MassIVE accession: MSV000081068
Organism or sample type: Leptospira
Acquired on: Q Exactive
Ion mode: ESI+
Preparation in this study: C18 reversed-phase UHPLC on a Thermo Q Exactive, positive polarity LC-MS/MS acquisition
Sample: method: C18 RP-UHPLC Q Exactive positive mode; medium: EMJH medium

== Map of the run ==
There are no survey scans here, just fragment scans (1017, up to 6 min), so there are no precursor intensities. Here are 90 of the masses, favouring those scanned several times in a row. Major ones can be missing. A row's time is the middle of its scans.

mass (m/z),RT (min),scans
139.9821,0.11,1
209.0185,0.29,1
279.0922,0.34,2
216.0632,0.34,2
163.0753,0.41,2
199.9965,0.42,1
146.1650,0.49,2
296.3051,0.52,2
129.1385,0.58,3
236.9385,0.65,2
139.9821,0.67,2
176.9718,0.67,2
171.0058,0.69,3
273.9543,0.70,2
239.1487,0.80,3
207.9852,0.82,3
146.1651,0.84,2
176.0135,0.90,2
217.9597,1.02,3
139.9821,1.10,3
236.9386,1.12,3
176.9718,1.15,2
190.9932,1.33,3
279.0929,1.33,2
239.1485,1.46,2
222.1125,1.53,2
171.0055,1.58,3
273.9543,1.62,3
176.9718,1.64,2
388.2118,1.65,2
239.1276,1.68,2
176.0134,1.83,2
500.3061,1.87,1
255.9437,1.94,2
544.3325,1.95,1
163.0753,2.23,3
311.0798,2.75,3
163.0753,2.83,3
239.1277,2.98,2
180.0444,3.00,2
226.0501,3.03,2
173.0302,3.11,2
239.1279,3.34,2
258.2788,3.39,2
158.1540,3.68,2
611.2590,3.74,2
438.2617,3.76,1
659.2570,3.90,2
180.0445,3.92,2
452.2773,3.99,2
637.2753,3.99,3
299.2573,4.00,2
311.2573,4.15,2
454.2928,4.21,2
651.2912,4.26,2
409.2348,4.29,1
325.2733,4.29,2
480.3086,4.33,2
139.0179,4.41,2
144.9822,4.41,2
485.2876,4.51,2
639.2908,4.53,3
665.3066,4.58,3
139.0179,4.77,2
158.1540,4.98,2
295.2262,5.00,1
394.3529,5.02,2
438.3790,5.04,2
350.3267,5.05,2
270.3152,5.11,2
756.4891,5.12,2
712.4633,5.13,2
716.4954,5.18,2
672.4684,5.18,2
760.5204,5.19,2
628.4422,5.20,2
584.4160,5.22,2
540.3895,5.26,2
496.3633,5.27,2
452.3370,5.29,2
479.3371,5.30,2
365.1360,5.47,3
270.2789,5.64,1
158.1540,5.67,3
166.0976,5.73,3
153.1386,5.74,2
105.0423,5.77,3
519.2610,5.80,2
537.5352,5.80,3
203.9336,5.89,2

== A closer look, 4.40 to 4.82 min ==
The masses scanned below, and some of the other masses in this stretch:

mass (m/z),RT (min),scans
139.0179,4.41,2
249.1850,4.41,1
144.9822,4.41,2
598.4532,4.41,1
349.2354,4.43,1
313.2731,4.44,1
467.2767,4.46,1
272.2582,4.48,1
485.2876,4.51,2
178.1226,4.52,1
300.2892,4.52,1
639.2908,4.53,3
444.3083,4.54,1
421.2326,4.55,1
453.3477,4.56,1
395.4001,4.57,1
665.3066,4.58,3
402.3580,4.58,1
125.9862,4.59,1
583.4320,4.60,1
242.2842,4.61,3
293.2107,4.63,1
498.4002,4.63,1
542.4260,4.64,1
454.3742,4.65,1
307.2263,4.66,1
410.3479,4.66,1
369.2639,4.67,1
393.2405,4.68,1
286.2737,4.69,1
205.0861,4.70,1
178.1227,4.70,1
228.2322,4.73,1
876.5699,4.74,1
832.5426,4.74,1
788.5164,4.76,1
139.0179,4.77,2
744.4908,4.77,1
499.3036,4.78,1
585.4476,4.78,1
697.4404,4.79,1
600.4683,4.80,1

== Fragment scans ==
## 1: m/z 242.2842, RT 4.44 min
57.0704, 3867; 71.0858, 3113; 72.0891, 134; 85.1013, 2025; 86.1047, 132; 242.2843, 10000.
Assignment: The ion is C16H36N+.
Fragment ions: 57.0704 = C4H9+ | 71.0858 = C5H11+ | 85.1013 = C6H13+ | 242.2843 = C16H36N+ precursor

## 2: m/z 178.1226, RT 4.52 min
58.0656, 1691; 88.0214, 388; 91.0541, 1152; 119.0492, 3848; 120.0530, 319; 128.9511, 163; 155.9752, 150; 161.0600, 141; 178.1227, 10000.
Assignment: The ion is C11H16NO+. Likely class: Benzene and substituted derivatives.
Ranked candidates for C11H16NO [M]+: (3-formylphenyl)methyl-trimethylazanium, C[N+](C)(C)Cc1cccc(C=O)c1 0.34 | (2-formylphenyl)methyl-trimethylazanium, C[N+](C)(C)Cc1ccccc1C=O 0.27 | trimethyl(phenacyl)azanium, C[N+](C)(C)CC(=O)c1ccccc1 0.16 | (4-formylphenyl)methyl-trimethylazanium, C[N+](C)(C)Cc1ccc(C=O)cc1 0.04 | not listed 0.19
Fragment ions: 58.0656 = C3H8N+ | 91.0541 = C7H7+ | 119.0492 = C8H7O+ | 178.1227 = C11H16NO+ precursor

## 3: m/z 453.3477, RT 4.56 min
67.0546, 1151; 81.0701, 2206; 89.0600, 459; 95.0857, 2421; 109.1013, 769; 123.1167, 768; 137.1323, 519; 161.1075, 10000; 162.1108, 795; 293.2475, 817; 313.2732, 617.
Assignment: Candidate ion formulas, none certain: C29H45N2O2+, score 0.60. Under C29H45N2O2+: peaks explained: 293.2475 C19H33O2+, 161.1075 C10H13N2+, 137.1323 C10H17+, 123.1167 C9H15+, 109.1013 C8H13+, 95.0857 C7H11+, 81.0701 C6H9+, 67.0546 C5H7+. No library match.

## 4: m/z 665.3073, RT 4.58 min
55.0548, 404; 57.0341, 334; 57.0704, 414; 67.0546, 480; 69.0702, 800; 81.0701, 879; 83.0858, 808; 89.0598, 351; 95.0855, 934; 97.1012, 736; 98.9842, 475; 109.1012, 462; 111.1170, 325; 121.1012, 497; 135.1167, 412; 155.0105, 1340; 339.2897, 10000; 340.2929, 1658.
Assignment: By mass alone: 97.1012 C7H13+, 95.0855 C7H11+, 83.0858 C6H11+, 81.0701 C6H9+, 69.0702 C5H9+. No confident formula. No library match.

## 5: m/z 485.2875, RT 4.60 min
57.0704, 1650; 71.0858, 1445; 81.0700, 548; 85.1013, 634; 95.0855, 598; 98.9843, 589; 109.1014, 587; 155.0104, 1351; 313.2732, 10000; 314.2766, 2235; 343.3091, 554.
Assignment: C22H45O9P, [M+H]+: LPG 16:0 or an isomer (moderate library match).
Fragment ions: 109.1014 = C8H13+ | 155.0104 = C3H8O5P+ | 313.2732 = C19H37O3+

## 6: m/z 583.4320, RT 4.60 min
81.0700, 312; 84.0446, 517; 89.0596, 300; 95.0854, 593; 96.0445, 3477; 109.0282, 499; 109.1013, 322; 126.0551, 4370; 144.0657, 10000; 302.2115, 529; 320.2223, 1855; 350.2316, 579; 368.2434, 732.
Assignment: Candidate ion formulas, none certain: C32H59N2O7+, score 0.68. Under C32H59N2O7+: assigned product ions: 368.2434 C20H34NO5+, 350.2316 C20H32NO4+, 320.2223 C19H30NO3+, 302.2115 C19H28NO2+, 144.0657 C6H10NO3+, 126.0551 C6H8NO2+, 109.0282 C6H5O2+, 96.0445 C5H6NO+, 95.0854 C7H11+, 84.0446 C4H6NO+. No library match.

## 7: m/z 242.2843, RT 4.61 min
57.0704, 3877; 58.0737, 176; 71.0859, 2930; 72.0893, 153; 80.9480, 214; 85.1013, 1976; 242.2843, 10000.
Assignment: The ion is C16H36N+.
Fragment ions: 57.0704 = C4H9+ | 71.0859 = C5H11+ | 85.1013 = C6H13+ | 242.2843 = C16H36N+ precursor

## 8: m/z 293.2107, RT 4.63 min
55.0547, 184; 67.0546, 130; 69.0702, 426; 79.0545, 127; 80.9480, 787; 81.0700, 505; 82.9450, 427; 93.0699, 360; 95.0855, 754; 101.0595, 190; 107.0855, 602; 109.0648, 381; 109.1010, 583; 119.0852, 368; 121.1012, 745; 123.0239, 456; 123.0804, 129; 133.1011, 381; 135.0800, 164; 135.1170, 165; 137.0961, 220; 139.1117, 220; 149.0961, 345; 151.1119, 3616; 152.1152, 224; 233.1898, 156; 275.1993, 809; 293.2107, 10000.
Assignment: The ion is C18H29O3+.
Fragment ions: 55.0547 = C4H7+ | 69.0702 = C5H9+ | 81.0700 = C6H9+ | 93.0699 = C7H9+ | 95.0855 = C7H11+ | 101.0595 = C5H9O2+ | 107.0855 = C8H11+ | 109.0648 = C7H9O+ | 109.1010 = C8H13+ | 119.0852 = C9H11+ | 121.1012 = C9H13+ | 133.1011 = C10H13+ | 135.0800 = C9H11O+ | 135.1170 = C10H15+ | 137.0961 = C9H13O+ | 139.1117 = C9H15O+ | 149.0961 = C10H13O+ | 151.1119 = C10H15O+ | 233.1898 = C16H25O+ | 293.2107 = C18H29O3+ precursor

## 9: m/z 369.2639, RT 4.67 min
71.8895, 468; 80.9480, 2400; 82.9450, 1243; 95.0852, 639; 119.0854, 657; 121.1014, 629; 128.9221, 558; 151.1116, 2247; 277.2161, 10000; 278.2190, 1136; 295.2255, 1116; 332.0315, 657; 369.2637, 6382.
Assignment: Tentative composition C21H37O5+.
Fragment ions: 95.0852 = C7H11+ | 119.0854 = C9H11+ | 121.1014 = C9H13+ | 151.1116 = C10H15O+ | 277.2161 = C18H29O2+ | 369.2637 = C21H37O5+ precursor

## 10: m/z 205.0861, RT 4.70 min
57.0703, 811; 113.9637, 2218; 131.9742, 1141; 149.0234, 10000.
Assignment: Likely Monobutyl phthalate, CCCCOC(=O)c1ccccc1C(=O)O (C12H14O4, [M+H-H2O]+).
Ranked candidates for C12H14O4 [M+H-H2O]+: Monobutyl phthalate, CCCCOC(=O)c1ccccc1C(=O)O 0.73 | not listed 0.27
Fragment ions: 57.0703 = C4H9+ (*CCCC) | 149.0234 = C8H5O3+ (*C(=O)c1ccccc1C(=O)O)

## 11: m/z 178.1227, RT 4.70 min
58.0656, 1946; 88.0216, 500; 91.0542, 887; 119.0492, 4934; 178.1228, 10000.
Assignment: The ion is C11H16NO+.
Ranked candidates for C11H16NO [M]+: (3-formylphenyl)methyl-trimethylazanium, C[N+](C)(C)Cc1cccc(C=O)c1 0.34 | (2-formylphenyl)methyl-trimethylazanium, C[N+](C)(C)Cc1ccccc1C=O 0.27 | trimethyl(phenacyl)azanium, C[N+](C)(C)CC(=O)c1ccccc1 0.16 | (4-formylphenyl)methyl-trimethylazanium, C[N+](C)(C)Cc1ccc(C=O)cc1 0.04 | not listed 0.19
Fragment ions: 58.0656 = C3H8N+ | 91.0542 = C7H7+ | 119.0492 = C8H7O+ | 178.1228 = C11H16NO+ precursor

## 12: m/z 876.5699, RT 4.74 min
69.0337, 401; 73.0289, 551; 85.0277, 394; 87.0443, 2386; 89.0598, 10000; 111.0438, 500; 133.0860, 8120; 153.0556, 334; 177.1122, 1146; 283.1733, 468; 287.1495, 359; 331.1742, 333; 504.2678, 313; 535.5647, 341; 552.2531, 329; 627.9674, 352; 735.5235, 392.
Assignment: By mass alone: 133.0860 C6H13O3+, 111.0438 C6H7O2+, 89.0598 C4H9O2+, 87.0443 C4H7O2+, 73.0289 C3H5O2+. No confident formula. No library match.

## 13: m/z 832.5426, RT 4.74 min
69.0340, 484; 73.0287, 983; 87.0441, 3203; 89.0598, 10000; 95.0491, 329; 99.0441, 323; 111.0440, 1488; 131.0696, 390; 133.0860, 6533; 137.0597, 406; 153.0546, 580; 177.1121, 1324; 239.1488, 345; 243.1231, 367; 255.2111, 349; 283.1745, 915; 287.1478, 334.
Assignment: By mass alone: 153.0546 C8H9O3+, 133.0860 C6H13O3+, 111.0440 C6H7O2+, 89.0598 C4H9O2+, 87.0441 C4H7O2+, 73.0287 C3H5O2+. No confident formula. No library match.

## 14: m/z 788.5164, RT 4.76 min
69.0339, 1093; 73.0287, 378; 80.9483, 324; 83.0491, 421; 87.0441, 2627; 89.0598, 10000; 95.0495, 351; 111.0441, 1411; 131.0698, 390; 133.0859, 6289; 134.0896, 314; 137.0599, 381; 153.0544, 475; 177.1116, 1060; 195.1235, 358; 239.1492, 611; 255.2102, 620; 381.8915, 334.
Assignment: By mass alone: 133.0859 C6H13O3+, 111.0441 C6H7O2+, 89.0598 C4H9O2+, 87.0441 C4H7O2+, 69.0339 C4H5O+. No confident formula. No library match.

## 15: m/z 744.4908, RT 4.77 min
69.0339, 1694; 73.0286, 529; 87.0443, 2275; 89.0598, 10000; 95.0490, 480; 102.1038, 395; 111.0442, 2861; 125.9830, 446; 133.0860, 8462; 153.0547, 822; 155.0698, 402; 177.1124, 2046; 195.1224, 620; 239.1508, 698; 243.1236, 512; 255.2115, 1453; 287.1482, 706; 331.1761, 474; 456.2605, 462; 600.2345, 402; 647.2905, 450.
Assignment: By mass alone: 153.0547 C8H9O3+, 133.0860 C6H13O3+, 111.0442 C6H7O2+, 89.0598 C4H9O2+, 87.0443 C4H7O2+, 73.0286 C3H5O2+, 69.0339 C4H5O+. Candidate ion formulas, none certain: C39H70NO12+, score 0.23. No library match.

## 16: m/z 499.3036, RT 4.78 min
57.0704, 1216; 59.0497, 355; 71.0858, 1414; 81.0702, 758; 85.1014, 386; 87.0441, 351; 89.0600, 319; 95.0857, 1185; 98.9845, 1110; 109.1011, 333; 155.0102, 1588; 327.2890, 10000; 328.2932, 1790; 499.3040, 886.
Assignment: Tentatively the lipid LPG 17:0 (C23H47O9P, [M+H]+).
Fragment ions: 57.0704 = C4H9+ | 71.0858 = C5H11+ | 81.0702 = C6H9+ | 95.0857 = C7H11+ | 98.9845 = H4O4P+ | 155.0102 = C3H8O5P+ | 327.2890 = C20H39O3+ | 499.3040 = C23H48O9P+ precursor

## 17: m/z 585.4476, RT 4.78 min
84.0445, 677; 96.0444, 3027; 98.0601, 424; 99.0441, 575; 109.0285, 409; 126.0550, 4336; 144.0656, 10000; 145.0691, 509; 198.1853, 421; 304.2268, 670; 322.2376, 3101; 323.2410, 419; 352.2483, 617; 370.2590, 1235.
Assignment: Candidate ion formulas, none certain: C32H61N2O7+, score 0.53. Under C32H61N2O7+: peaks explained: 370.2590 C20H36NO5+, 352.2483 C20H34NO4+, 322.2376 C19H32NO3+, 304.2268 C19H30NO2+, 198.1853 C12H24NO+, 144.0656 C6H10NO3+, 126.0550 C6H8NO2+, 109.0285 C6H5O2+, 99.0441 C5H7O2+, 98.0601 C5H8NO+, 96.0444 C5H6NO+, 84.0445 C4H6NO+. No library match.

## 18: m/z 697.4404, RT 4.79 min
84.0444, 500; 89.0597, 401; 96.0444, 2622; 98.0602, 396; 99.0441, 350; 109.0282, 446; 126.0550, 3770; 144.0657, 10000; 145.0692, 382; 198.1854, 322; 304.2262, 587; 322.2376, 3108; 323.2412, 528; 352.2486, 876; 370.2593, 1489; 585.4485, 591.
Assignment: By mass alone: 144.0657 C6H10NO3+, 126.0550 C6H8NO2+, 96.0444 C5H6NO+, 84.0444 C4H6NO+. Candidate ion formulas, none certain: C38H62N2NaO8+, score 0.12. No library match.

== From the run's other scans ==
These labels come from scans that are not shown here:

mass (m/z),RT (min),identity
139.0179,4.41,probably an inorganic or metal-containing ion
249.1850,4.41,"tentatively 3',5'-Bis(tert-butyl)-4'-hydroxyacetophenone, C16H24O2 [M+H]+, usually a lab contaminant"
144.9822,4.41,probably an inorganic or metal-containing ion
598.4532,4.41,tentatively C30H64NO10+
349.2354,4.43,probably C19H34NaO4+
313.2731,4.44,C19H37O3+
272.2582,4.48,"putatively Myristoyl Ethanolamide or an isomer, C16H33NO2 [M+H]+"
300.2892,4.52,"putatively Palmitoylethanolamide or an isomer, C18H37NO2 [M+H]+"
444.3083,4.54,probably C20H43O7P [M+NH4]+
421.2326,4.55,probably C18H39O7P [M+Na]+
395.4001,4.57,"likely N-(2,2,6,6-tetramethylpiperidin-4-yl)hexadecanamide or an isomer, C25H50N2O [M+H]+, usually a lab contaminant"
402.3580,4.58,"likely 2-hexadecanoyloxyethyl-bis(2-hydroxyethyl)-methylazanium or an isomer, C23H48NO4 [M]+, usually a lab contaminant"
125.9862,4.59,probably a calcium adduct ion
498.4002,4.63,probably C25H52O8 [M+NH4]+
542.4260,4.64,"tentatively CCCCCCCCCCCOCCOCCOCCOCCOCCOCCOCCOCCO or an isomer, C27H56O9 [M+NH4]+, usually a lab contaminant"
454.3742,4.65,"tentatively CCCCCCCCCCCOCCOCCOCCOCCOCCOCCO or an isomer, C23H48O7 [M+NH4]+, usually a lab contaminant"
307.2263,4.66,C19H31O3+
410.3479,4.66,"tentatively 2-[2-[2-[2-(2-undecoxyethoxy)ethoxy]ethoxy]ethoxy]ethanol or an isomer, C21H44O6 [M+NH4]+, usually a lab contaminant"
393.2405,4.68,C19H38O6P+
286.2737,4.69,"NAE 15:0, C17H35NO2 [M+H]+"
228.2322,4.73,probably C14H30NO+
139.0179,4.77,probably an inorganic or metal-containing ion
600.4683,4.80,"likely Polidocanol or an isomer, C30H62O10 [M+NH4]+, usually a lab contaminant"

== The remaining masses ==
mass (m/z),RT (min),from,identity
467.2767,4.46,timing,probably [M+H-H2O]+ of the molecule that gives 485.2876 (tentatively LPG 16:0 or an isomer)
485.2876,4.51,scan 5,"tentatively LPG 16:0 or an isomer, C22H45O9P [M+H]+"
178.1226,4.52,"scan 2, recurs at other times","C11H16NO+ (perhaps background, or a peak's tail)"
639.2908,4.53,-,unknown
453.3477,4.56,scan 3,unknown
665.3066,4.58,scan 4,unknown
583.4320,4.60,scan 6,unknown
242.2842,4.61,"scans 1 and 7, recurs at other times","C16H36N+ (perhaps background, or a peak's tail)"
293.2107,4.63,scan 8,C18H29O3+
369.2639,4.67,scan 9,tentatively C21H37O5+
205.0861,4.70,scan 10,"likely Monobutyl phthalate, C12H14O4 [M+H-H2O]+, usually a lab contaminant"
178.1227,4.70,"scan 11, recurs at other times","C11H16NO+ (perhaps background, or a peak's tail)"
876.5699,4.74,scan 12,unknown
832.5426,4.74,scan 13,unknown
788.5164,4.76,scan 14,unknown
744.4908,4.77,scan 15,unknown
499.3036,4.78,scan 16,"tentatively LPG 17:0, C23H47O9P [M+H]+"
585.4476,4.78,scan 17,unknown
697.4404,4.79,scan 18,unknown

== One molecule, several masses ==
- At 4.51 min, 2 masses probably come from one molecule, tentatively LPG 16:0 or an isomer (C22H45O9P): 485.2876 [M+H]+ and 467.2767 [M+H-H2O]+.